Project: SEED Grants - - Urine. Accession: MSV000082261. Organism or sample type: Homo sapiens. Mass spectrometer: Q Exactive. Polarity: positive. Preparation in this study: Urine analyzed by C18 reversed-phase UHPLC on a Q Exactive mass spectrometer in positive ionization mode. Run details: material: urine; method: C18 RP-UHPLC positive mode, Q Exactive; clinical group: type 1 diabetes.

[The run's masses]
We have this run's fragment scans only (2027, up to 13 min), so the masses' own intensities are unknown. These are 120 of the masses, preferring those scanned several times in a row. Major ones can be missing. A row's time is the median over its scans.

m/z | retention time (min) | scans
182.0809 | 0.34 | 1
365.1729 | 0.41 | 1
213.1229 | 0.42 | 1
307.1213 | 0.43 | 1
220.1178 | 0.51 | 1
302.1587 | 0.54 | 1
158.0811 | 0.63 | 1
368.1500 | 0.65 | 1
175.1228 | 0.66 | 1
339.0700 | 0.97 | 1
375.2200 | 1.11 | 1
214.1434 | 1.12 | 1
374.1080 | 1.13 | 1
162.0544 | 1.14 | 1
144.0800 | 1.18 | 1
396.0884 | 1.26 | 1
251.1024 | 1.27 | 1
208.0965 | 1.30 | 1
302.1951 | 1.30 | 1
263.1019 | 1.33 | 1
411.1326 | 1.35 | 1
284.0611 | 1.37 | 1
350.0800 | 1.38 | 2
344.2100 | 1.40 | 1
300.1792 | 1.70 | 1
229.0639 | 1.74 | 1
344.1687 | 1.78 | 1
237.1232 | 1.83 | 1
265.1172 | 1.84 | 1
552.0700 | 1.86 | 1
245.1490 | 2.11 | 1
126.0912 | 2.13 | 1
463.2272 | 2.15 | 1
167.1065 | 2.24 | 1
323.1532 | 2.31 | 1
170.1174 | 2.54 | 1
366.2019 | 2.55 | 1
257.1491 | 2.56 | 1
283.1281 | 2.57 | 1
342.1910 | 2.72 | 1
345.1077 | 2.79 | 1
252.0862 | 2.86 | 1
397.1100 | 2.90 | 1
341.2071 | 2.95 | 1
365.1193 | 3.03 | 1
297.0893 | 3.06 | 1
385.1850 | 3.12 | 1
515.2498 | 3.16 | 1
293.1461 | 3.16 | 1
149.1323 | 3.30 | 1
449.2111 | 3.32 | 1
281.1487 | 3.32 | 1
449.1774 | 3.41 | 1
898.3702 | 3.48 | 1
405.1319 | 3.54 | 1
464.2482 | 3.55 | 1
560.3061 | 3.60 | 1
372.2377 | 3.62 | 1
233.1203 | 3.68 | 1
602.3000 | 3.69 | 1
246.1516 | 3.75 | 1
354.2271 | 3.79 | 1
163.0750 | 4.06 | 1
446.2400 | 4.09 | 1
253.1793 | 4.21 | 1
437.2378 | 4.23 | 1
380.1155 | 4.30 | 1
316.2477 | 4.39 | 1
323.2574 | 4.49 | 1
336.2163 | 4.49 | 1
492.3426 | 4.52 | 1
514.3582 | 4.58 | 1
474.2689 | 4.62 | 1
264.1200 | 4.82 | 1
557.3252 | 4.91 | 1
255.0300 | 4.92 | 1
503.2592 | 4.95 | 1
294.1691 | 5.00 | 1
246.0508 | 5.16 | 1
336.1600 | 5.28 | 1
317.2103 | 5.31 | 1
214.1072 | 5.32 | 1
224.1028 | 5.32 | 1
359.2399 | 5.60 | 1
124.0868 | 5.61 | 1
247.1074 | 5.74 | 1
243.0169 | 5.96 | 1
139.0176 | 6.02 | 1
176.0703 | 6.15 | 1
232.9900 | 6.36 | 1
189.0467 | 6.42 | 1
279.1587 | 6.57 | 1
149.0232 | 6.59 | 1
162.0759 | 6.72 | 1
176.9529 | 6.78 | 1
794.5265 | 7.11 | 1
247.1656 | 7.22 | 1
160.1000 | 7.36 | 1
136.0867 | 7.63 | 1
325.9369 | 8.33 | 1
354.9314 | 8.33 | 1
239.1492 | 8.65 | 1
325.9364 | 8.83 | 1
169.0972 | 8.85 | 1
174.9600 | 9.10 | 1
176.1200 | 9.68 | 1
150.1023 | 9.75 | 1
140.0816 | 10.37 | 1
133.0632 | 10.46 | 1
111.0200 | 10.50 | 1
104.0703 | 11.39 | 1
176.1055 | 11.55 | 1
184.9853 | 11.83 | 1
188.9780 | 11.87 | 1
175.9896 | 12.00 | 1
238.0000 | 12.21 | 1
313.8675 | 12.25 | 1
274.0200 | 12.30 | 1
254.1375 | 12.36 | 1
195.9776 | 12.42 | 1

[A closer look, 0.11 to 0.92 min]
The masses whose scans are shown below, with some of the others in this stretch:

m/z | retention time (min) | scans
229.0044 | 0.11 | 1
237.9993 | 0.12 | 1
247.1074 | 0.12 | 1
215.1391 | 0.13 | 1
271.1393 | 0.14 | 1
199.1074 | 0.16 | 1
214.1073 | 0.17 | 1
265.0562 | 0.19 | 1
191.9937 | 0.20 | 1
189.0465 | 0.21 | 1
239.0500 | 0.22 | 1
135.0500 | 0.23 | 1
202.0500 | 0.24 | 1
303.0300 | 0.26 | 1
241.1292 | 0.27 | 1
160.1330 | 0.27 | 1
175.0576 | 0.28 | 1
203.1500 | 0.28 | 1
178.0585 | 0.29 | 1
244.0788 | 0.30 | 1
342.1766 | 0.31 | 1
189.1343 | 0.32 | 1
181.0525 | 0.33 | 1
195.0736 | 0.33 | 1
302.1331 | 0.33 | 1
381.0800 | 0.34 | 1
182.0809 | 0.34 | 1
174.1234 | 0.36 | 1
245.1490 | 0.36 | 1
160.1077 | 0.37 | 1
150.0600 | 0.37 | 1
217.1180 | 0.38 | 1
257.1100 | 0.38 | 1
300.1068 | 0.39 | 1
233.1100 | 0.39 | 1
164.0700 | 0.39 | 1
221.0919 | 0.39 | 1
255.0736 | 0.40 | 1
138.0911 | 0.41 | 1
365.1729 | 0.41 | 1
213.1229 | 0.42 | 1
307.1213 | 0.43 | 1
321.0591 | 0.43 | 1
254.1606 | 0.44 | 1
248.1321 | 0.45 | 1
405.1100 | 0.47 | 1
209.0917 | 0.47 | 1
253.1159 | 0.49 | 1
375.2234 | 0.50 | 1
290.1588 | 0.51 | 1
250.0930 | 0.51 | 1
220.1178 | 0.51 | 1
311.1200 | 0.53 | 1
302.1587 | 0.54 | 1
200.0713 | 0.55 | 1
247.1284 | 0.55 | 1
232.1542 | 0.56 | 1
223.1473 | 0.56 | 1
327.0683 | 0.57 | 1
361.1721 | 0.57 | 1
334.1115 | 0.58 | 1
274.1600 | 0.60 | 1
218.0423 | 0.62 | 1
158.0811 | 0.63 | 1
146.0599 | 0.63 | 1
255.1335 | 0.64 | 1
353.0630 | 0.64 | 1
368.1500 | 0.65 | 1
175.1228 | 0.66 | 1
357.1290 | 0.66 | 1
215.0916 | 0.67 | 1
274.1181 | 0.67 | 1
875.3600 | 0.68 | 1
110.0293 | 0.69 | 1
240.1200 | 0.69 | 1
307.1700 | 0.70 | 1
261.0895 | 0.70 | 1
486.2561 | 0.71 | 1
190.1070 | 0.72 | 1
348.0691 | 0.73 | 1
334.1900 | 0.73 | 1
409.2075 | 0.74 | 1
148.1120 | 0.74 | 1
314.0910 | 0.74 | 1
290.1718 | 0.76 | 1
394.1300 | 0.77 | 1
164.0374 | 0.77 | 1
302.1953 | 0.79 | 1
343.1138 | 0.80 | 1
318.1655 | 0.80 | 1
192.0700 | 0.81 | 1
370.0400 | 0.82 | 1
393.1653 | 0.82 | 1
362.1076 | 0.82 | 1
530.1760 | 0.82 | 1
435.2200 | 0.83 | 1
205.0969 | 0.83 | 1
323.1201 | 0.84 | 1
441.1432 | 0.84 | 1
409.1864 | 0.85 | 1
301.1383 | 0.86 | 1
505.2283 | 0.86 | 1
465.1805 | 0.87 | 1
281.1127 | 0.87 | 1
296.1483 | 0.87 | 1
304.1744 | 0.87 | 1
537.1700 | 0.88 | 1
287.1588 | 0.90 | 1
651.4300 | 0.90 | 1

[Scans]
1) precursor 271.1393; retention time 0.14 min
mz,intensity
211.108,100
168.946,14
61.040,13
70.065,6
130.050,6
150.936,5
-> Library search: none. Candidate ion formulas, none certain: C11H19N4O4+ 0.34. Low-mass fragments fit 130.050 C5H8NO3+, 70.065 C4H8N+.

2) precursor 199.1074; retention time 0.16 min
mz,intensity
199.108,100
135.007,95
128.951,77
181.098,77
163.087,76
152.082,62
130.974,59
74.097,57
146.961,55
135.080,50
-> Best ion formula, uncertain: C9H15N2O3+. This ion alone may not settle the call.

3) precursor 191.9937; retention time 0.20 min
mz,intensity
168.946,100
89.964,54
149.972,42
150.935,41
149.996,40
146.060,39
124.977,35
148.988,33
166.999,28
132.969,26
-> Likely inorganic or metal-containing ion.

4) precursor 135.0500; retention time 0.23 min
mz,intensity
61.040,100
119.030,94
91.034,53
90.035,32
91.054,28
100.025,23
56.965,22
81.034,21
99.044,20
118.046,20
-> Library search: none. No formula scored well.

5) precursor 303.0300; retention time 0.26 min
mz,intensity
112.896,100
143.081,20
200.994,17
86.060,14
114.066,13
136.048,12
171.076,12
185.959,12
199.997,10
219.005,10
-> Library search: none. No formula scored well. Low-mass fragments fit 86.060 C4H8NO+.

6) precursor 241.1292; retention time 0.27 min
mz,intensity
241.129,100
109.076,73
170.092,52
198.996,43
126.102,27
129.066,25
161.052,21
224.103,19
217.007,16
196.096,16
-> Tentatively Anserine, Cn1cncc1CC(NC(=O)CCN)C(=O)O (C10H16N4O3, [M+H]+).
Annotated peaks:
- 241.129: precursor
- 224.103: C10H14N3O3+ loss of NH3
- 170.092: C7H12N3O2+ loss of C3H5NO
- 129.066: C5H9N2O2+ loss of C5H8N2O
- 126.102: C6H12N3+ loss of C4H5NO3
- 109.076: C6H9N2+ loss of C4H8N2O3
Candidates for C10H16N4O3 [M+H]+, with the chance of each:
- Anserine, Cn1cncc1CC(NC(=O)CCN)C(=O)O: 0.56
- Balenine, Cn1cnc(CC(NC(=O)CCN)C(=O)O)c1: 0.07
- not listed: 0.37

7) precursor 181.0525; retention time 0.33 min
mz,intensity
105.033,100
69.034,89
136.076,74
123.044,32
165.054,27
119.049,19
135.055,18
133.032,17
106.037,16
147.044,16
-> Best ion formula, uncertain: C6H13O4S+. The call may need more than this one scan. Much of the strong signal is not assigned to this ion.

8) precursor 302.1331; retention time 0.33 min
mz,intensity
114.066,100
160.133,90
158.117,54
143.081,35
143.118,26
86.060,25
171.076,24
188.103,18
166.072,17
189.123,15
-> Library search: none. Candidate ion formulas, none certain: C12H20N3O6+ 0.34. Low-mass fragments fit 171.076 C7H11N2O3+, 166.072 C6H8N5O+, 160.133 C8H18NO2+, 158.117 C8H16NO2+, 143.118 C7H15N2O+, 143.081 C6H11N2O2+, 114.066 C4H8N3O+, 86.060 C4H8NO+.

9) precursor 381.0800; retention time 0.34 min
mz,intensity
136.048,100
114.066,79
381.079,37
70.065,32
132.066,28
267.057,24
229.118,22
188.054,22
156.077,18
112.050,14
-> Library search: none. Candidate ion formulas, none certain: C11H18N4O9P+ 0.20. Low-mass fragments fit 132.066 C5H10NO3+, 114.066 C4H8N3O+, 112.050 C4H6N3O+, 70.065 C4H8N+. Possible markers: 70.065 (proline immonium).

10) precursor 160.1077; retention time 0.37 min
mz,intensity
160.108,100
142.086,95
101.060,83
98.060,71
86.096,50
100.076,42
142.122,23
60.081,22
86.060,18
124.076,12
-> C6H14N3O2+; most likely C6H13N3O2 as [M+H]+. No structure assigned.
Annotated peaks:
- 160.108: precursor
- 101.060: C5H9O2+ loss of CH5N3
- 100.076: C5H10NO+ loss of CH4N2O
- 98.060: C5H8NO+ loss of CH6N2O
- 86.096: C5H12N+ loss of CH2N2O2
- 86.060: C4H8NO+ loss of C2H6N2O
- 60.081: C3H10N+ loss of C3H4N2O2
Candidates for C6H13N3O2 [M+H]+, with the chance of each:
- delta-guanidinovaleric acid, N=C(N)NCCCCC(=O)O: 0.14
- not listed: 0.86

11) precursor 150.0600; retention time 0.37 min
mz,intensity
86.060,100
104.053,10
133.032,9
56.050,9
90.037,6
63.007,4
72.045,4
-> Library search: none. No formula scored well. Low-mass fragments fit 86.060 C4H8NO+, 56.050 C3H6N+.

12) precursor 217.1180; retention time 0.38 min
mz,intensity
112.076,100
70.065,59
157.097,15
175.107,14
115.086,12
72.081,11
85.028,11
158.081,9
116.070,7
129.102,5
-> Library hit: 2,5-Bis(acetylamino)pentanoic acid; C9H16N2O4; [M+H]+; CC(=O)NCCCC(NC(C)=O)C(=O)O.
Annotated peaks:
- 175.107: C7H15N2O3+ loss of C2H2O
- 158.081: C7H12NO3+ loss of C2H5NO
- 157.097: C7H13N2O2+ loss of C2H4O2
- 129.102: C6H13N2O+ loss of C3H4O3
- 116.070: C5H10NO2+ loss of C4H7NO2
- 115.086: C5H11N2O+ loss of C4H6O3
- 112.076: C6H10NO+ loss of C3H7NO3
- 85.028: C4H5O2+ loss of C5H12N2O2
- 72.081: C4H10N+ loss of C5H7NO4
- 70.065: C4H8N+ loss of C5H9NO4

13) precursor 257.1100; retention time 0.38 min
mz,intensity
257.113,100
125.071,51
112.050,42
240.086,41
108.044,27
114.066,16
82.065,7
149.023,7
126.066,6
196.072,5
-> C11H17N2O5+; most likely C11H16N2O5 as [M+H]+. No structure assigned.
Annotated peaks:
- 257.113: precursor
- 240.086: C11H14NO5+ loss of NH3
- 149.023: C8H5O3+
- 125.071: C6H9N2O+ loss of C5H8O4
- 108.044: C6H6NO+ loss of C5H11NO4
- 82.065: C5H8N+ loss of C6H9NO5

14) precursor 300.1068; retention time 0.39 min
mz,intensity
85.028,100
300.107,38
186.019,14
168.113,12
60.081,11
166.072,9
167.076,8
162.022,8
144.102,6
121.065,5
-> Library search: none. No formula scored well. Low-mass fragments fit 168.113 C8H14N3O+, 144.102 C7H14NO2+, 85.028 C4H5O2+, 60.081 C3H10N+. Possible markers: 85.028 (the acylcarnitine marker).

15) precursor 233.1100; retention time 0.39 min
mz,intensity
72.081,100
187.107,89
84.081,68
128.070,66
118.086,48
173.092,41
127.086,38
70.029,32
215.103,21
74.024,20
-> C9H17N2O5+; most likely C9H16N2O5 as [M+H]+. No structure assigned.
Annotated peaks:
- 215.103: C9H15N2O4+ loss of H2O
- 187.107: C8H15N2O3+ loss of CH2O2
- 173.092: C7H13N2O3+ loss of C2H4O2
- 128.070: C6H10NO2+ loss of C3H7NO3
- 127.086: C6H11N2O+ loss of C3H6O4
- 118.086: C5H12NO2+ loss of C4H5NO3
- 84.081: C5H10N+ loss of C4H7NO5
- 74.024: C2H4NO2+ loss of C7H13NO3
- 72.081: C4H10N+ loss of C5H7NO5
- 70.029: C3H4NO+ loss of C6H13NO4

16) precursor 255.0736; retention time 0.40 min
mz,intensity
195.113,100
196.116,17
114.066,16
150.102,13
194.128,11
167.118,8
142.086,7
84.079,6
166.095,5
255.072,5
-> Elutes with scan 12, and together they fit one molecule, C9H16N2O4, as [M+H]+ there and [M+K]+ here. The ion is then C9H16KN2O4+.

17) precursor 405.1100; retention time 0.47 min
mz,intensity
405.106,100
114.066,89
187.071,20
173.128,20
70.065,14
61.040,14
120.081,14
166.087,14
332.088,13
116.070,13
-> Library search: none. No formula scored well. Low-mass fragments fit 173.128 C8H17N2O2+, 120.081 C8H10N+, 116.070 C5H10NO2+, 114.066 C4H8N3O+, 70.065 C4H8N+. Possible markers: 120.081 (phenylalanine immonium), 70.065 (proline immonium).

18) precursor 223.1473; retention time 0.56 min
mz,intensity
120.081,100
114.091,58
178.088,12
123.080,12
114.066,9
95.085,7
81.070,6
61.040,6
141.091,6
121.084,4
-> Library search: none. Candidate ion formulas, none certain: C9H23N2O2S+ 0.20. Low-mass fragments fit 95.085 C7H11+, 81.070 C6H9+.

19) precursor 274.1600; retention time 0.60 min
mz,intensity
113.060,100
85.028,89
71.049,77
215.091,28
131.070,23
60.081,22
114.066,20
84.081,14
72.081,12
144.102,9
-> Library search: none. No formula scored well. Low-mass fragments fit 144.102 C7H14NO2+, 113.060 C6H9O2+, 85.028 C4H5O2+, 84.081 C5H10N+, 72.081 C4H10N+, 71.049 C4H7O+, 60.081 C3H10N+. Possible markers: 85.028 (the acylcarnitine marker).

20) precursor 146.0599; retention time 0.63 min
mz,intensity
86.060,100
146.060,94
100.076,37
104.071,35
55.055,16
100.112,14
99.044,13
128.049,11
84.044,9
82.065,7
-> The ion is C9H8NO+.

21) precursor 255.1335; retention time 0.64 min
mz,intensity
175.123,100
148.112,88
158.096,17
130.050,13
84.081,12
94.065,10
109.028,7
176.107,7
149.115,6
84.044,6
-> Tentatively pyrraline, NC(CCCCn1c(C=O)ccc1CO)C(=O)O (C12H18N2O4, [M+H]+).
Annotated peaks:
- 176.107: C11H14NO+ loss of CH5NO3
- 175.123: C11H15N2+ loss of CH4O4
- 158.096: C11H12N+
- 148.112: C10H14N+ loss of C2H5NO4
- 130.050: C5H8NO3+ loss of C7H11NO
- 109.028: C6H5O2+ loss of C6H14N2O2
- 94.065: C6H8N+ loss of C6H11NO4
- 84.081: C5H10N+ loss of C7H9NO4
- 84.044: C4H6NO+ loss of C8H13NO3
Candidates for C12H18N2O4 [M+H]+, with the chance of each:
- pyrraline, NC(CCCCn1c(C=O)ccc1CO)C(=O)O: 0.69
- NC(CCCCc1cc(CO)[nH]c1C=O)C(=O)O: 0.04
- not listed: 0.27

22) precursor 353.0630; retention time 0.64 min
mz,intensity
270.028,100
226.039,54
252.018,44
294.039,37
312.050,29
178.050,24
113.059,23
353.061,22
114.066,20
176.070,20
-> C14H18KO8+; most likely C14H18O8 as [M+K]+. No structure assigned. This ion alone may not settle the call.
Annotated peaks:
- 353.061: precursor
- 270.028: C13H11KO4+•
- 252.018: C13H9KO3+•
- 226.039: C12H11KO2+•
- 113.059: C6H9O2+

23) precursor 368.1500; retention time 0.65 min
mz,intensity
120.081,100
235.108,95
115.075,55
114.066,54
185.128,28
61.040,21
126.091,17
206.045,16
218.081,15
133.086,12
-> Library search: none. No formula scored well. Low-mass fragments fit 133.086 C6H13O3+, 126.091 C7H12NO+, 120.081 C8H10N+, 115.075 C6H11O2+, 114.066 C4H8N3O+. Possible markers: 120.081 (phenylalanine immonium).

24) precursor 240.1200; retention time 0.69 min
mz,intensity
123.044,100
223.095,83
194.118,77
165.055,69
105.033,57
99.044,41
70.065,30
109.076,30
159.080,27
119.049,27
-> C12H18NO4+; most likely C12H17NO4 as [M+H]+. No structure assigned.
Annotated peaks:
- 223.095: C12H15O4+ loss of NH3
- 194.118: C11H16NO2+ loss of CH2O2
- 165.055: C9H9O3+ loss of C3H9NO
- 159.080: C11H11O+
- 123.044: C7H7O2+ loss of C5H11NO2
- 119.049: C8H7O+ loss of C4H11NO3
- 105.033: C7H5O+ loss of C5H13NO3
- 99.044: C5H7O2+ loss of C7H11NO2
- 70.065: C4H8N+ loss of C8H10O4

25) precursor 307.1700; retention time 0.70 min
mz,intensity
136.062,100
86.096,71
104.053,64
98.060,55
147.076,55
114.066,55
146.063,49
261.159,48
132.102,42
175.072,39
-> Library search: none. No formula scored well. Low-mass fragments fit 147.076 C5H11N2O3+, 132.102 C6H14NO2+, 98.060 C5H8NO+, 86.096 C5H12N+. Possible markers: 86.096 (leucine or isoleucine immonium).

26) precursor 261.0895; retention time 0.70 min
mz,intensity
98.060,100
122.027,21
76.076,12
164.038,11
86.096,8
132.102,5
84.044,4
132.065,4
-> C10H17N2O4S+; most likely C10H16N2O4S as [M+H]+. No structure assigned.
Annotated peaks:
- 164.038: C5H10NO3S+ loss of C5H7NO
- 132.102: C6H14NO2+ loss of C4H3NO2S
- 132.065: C5H10NO3+ loss of C5H7NOS
- 122.027: C3H8NO2S+ loss of C7H9NO2
- 98.060: C5H8NO+ loss of C5H9NO3S
- 86.096: C5H12N+ loss of C5H5NO4S
- 84.044: C4H6NO+ loss of C6H11NO3S
- 76.076: C3H10NO+ loss of C7H7NO3S

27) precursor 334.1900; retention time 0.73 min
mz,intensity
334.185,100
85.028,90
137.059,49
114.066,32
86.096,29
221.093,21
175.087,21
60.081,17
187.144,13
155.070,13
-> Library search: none. No formula scored well. Low-mass fragments fit 155.070 C8H11O3+, 114.066 C4H8N3O+, 86.096 C5H12N+, 85.028 C4H5O2+, 60.081 C3H10N+. Possible markers: 86.096 (leucine or isoleucine immonium), 85.028 (the acylcarnitine marker).

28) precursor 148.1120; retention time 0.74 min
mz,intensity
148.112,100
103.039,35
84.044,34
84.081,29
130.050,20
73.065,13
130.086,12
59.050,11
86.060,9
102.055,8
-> The ion is C10H14N+. Possibly formed in the source.

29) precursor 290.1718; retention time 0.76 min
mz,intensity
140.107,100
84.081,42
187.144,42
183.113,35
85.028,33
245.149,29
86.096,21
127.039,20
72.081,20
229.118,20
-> C12H24N3O5+; most likely C12H23N3O5 as [M+H]+. No structure assigned. This scan alone may not settle the call.
Annotated peaks:
- 245.149: C11H21N2O4+ loss of CH3NO
- 229.118: C10H17N2O4+ loss of C2H7NO
- 187.144: C9H19N2O2+ loss of C3H5NO3
- 183.113: C9H15N2O2+ loss of C3H9NO3
- 140.107: C8H14NO+ loss of C4H10N2O4
- 127.039: C6H7O3+ loss of C6H17N3O2
- 86.096: C5H12N+
- 85.028: C4H5O2+
- 84.081: C5H10N+
- 72.081: C4H10N+

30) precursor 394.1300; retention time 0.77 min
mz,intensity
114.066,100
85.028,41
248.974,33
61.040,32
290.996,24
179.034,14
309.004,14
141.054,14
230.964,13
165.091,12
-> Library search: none. No formula scored well. Low-mass fragments fit 85.028 C4H5O2+.

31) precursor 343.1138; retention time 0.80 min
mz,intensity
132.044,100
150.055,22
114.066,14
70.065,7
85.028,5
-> C14H19N2O8+; most likely C14H15NO8 as [M+NH4]+. No structure assigned. Likely class: Organooxygen compounds.
Annotated peaks:
- 150.055: C8H8NO2+ loss of C6H11NO6
- 132.044: C8H6NO+
- 85.028: C4H5O2+
- 70.065: C4H8N+
Candidates for C14H15NO8 [M+NH4]+, with the chance of each:
- O=C1Nc2ccccc2C1OC1OC(C(=O)O)C(O)C(O)C1O (in silico): 0.15
- not listed: 0.85

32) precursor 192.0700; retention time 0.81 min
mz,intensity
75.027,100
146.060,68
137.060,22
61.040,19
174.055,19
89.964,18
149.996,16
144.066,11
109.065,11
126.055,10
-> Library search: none. No formula scored well. Low-mass fragments fit 144.066 C6H10NO3+.

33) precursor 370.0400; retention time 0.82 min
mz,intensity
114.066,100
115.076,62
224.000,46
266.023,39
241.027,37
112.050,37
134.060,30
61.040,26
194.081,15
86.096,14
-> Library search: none. No formula scored well. Low-mass fragments fit 115.076 C6H11O2+, 112.050 C4H6N3O+, 86.096 C5H12N+.

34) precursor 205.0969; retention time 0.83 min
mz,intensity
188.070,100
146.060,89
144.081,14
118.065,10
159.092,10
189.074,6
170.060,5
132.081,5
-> Neutral formula C11H12N2O2 ([M+H]+); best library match Tryptophan, SMILES NC(Cc1c[nH]c2ccccc12)C(=O)O. Could also be O=C(O)CNCc1c[nH]c2ccccc12.
Annotated peaks:
- 188.070: C11H10NO2+ loss of NH3
- 170.060: C11H8NO+ loss of H2O + NH3
- 159.092: C10H11N2+ loss of CH2O2
- 146.060: C9H8NO+ loss of C2H5NO
- 144.081: C10H10N+ loss of CH3NO2
- 132.081: C9H10N+ loss of C2H3NO2
- 118.065: C8H8N+ loss of C3H5NO2

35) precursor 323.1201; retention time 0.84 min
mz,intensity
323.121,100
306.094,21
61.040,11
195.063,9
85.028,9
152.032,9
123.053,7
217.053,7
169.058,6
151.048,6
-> C13H20N2NaO6+; most likely C13H20N2O6 as [M+Na]+. No structure assigned.
Annotated peaks:
- 323.121: precursor
- 306.094: C13H17NNaO6+ loss of NH3
- 195.063: C8H12NaO4+ loss of C5H8N2O2
- 169.058: C5H10N2NaO3+ loss of C8H10O3
- 152.032: C5H7NNaO3+ loss of C8H13NO3
- 151.048: C5H8N2NaO2+ loss of C8H12O4
- 123.053: C4H8N2NaO+
- 85.028: C4H5O2+

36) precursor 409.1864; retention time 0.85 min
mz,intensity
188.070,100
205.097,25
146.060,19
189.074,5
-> Appears at about the same time as scan 34, and together they fit one molecule, C11H12N2O2, as [M+H]+ there and [2M+H]+ here. So this ion is probably C22H25N4O4+.
Annotated peaks:
- 205.097: C11H13N2O2+
- 188.070: C11H10NO2+
- 146.060: C9H8NO+

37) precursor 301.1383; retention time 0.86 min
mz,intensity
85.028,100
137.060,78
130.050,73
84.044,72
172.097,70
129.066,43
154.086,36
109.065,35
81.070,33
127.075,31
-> Comes out with scan 35, and the two masses fit one molecule, C13H20N2O6, as [M+Na]+ there and [M+H]+ here. So this ion is probably C13H21N2O6+.
Annotated peaks:
- 172.097: C8H14NO3+ loss of C5H7NO3
- 154.086: C8H12NO2+ loss of C5H9NO4
- 137.060: C8H9O2+ loss of C5H12N2O4
- 130.050: C5H8NO3+ loss of C8H13NO3
- 129.066: C5H9N2O2+ loss of C8H12O4
- 127.075: C7H11O2+ loss of C6H10N2O4
- 109.065: C7H9O+ loss of C6H12N2O5
- 85.028: C4H5O2+
- 84.044: C4H6NO+
- 81.070: C6H9+

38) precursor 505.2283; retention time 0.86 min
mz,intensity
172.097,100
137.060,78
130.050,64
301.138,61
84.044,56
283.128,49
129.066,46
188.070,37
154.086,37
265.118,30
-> C24H33N4O8+; most likely C24H32N4O8 as [M+H]+. No structure assigned.
Annotated peaks:
- 301.138: C13H21N2O6+
- 283.128: C13H19N2O5+
- 265.118: C13H17N2O4+
- 188.070: C11H10NO2+
- 172.097: C8H14NO3+
- 154.086: C8H12NO2+
- 137.060: C8H9O2+
- 130.050: C5H8NO3+
- 129.066: C5H9N2O2+
- 84.044: C4H6NO+

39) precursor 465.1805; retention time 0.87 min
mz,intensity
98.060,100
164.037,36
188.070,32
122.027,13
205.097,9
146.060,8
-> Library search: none. Candidate ion formulas, none certain: C21H29N4O6S+ 0.09. Low-mass fragments fit 98.060 C5H8NO+.

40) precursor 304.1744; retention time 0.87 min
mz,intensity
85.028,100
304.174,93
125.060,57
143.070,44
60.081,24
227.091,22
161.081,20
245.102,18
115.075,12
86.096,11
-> Fragments are those of a acylcarnitine. Mass fits CAR 7:1;O2, C14H25NO6, as [M+H]+. The places of the oxygens and of any double bond are not determined.
Annotated peaks:
- 304.174: precursor
- 245.102: C11H17O6+ loss of C3H9N
- 227.091: C11H15O5+
- 161.081: C7H13O4+ loss of C7H13NO2
- 143.070: C7H11O3+ loss of C7H15NO3
- 125.060: C7H9O2+ loss of C7H17NO4
- 115.075: C6H11O2+ loss of C8H15NO4
- 86.096: C5H12N+
- 85.028: C4H5O2+
- 60.081: C3H10N+

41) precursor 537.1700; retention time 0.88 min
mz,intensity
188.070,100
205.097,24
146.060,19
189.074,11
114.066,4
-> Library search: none. No formula scored well.

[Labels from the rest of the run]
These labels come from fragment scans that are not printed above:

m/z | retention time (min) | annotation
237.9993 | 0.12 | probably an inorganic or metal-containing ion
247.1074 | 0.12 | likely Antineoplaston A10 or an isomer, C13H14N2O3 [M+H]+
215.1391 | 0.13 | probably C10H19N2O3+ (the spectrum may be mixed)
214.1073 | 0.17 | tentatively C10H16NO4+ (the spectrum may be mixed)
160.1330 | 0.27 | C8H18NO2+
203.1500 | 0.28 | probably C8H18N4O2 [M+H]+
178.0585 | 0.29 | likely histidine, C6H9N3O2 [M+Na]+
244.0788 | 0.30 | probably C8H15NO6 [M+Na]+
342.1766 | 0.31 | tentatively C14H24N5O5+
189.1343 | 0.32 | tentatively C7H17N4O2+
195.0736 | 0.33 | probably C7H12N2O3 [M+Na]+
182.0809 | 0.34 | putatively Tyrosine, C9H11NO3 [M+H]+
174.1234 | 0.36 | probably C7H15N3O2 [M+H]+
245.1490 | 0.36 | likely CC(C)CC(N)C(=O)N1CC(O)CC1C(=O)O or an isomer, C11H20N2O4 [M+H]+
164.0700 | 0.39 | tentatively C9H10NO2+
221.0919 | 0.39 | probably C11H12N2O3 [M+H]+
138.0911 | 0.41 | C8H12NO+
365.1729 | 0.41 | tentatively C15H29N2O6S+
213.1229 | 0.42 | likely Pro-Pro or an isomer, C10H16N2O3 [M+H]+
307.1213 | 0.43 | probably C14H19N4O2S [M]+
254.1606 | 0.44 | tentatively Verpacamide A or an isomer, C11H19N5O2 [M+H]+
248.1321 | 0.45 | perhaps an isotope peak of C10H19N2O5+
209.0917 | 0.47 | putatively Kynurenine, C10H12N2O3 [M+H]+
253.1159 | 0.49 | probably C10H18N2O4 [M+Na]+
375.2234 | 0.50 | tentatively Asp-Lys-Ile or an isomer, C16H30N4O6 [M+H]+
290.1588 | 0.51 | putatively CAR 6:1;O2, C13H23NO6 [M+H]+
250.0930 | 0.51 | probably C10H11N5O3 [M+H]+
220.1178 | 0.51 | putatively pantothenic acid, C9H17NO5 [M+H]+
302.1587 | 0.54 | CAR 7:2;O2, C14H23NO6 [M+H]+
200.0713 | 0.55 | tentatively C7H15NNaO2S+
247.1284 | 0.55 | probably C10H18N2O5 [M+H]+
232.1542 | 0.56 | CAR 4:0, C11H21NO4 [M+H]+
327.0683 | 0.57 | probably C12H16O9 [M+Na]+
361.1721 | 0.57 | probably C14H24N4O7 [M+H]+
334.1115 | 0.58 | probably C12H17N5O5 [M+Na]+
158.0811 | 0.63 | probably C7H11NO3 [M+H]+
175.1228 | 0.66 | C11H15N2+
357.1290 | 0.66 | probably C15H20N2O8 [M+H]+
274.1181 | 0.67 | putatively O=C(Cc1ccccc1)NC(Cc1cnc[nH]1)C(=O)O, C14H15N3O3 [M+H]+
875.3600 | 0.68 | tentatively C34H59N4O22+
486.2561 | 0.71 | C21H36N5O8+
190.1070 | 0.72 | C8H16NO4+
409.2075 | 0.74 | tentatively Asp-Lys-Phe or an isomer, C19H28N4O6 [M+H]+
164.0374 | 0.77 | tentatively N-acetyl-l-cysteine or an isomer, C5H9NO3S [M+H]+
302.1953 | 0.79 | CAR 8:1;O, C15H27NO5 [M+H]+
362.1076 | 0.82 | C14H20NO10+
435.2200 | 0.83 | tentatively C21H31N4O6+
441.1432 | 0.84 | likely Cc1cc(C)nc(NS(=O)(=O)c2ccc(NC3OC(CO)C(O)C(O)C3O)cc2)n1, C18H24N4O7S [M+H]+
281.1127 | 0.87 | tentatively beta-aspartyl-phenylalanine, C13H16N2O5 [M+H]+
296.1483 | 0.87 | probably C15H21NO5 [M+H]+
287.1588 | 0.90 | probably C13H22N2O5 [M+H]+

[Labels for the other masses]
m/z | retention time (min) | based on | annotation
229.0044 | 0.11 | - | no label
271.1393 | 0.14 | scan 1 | no label
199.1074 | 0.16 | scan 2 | tentatively C9H15N2O3+
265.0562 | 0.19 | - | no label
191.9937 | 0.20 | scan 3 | probably an inorganic or metal-containing ion
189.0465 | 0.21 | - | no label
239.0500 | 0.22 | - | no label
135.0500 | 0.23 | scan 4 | no label
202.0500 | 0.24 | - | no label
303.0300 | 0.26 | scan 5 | no label
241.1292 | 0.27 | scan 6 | tentatively Anserine, C10H16N4O3 [M+H]+
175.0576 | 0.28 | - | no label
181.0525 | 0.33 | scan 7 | tentatively C6H13O4S+ (the spectrum may be mixed)
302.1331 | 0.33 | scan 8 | no label
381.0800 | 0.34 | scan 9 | no label
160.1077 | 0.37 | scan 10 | probably C6H13N3O2 [M+H]+
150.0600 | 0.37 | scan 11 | no label
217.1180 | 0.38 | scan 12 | putatively 2,5-Bis(acetylamino)pentanoic acid, C9H16N2O4 [M+H]+
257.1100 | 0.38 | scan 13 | probably C11H16N2O5 [M+H]+
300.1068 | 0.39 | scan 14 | no label
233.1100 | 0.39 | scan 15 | probably C9H16N2O5 [M+H]+
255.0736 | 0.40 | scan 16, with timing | probably [M+K]+ of the molecule that gives 217.1180 (putatively 2,5-Bis(acetylamino)pentanoic acid)
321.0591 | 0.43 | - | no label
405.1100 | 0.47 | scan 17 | no label
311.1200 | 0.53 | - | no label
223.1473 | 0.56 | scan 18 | no label
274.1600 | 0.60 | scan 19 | no label
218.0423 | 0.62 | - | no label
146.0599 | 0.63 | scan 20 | probably C9H8NO+
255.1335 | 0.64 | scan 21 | tentatively pyrraline, C12H18N2O4 [M+H]+
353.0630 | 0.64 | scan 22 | probably C14H18O8 [M+K]+
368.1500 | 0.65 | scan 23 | no label
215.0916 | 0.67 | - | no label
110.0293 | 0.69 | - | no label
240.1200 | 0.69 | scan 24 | probably C12H17NO4 [M+H]+
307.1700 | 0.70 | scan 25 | no label
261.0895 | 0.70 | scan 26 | probably C10H16N2O4S [M+H]+
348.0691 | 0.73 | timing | probably [M+Na]+ of the molecule that gives 343.1138 (C14H15NO8)
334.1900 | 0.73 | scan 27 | no label
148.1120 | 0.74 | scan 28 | probably C10H14N+
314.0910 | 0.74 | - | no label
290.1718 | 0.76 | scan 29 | probably C12H23N3O5 [M+H]+
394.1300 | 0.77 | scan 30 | no label
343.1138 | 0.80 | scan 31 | probably C14H15NO8 [M+NH4]+
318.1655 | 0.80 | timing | probably [M+NH4]+ of the molecule that gives 323.1201 (C13H20N2O6)
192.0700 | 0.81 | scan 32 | no label
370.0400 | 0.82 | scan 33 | no label
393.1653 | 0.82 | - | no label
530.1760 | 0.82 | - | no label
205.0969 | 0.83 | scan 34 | putatively Tryptophan or an isomer, C11H12N2O2 [M+H]+
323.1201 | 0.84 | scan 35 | probably C13H20N2O6 [M+Na]+
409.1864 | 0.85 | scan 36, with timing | probably [2M+H]+ of the molecule that gives 205.0969 (putatively Tryptophan or an isomer)
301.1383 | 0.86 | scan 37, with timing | probably [M+H]+ of the molecule that gives 323.1201 (C13H20N2O6)
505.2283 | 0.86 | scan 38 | probably C24H32N4O8 [M+H]+
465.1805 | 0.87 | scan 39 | no label
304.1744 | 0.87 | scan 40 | CAR 7:1;O2, C14H25NO6 [M+H]+
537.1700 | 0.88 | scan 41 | no label
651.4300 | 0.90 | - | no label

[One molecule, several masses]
- At 0.38 min, 2 masses probably come from one molecule, putatively 2,5-Bis(acetylamino)pentanoic acid (C9H16N2O4): 217.1180 [M+H]+ and 255.0736 [M+K]+.
- At 0.80 min, 2 masses probably come from one molecule, C14H15NO8: 343.1138 [M+NH4]+ and 348.0691 [M+Na]+.
- At 0.83 min, 2 masses probably come from one molecule, putatively Tryptophan or an isomer (C11H12N2O2): 205.0969 [M+H]+ and 409.1864 [2M+H]+.
- At 0.84 min, 3 masses probably come from one molecule, C13H20N2O6: 323.1201 [M+Na]+, 301.1383 [M+H]+ and 318.1655 [M+NH4]+.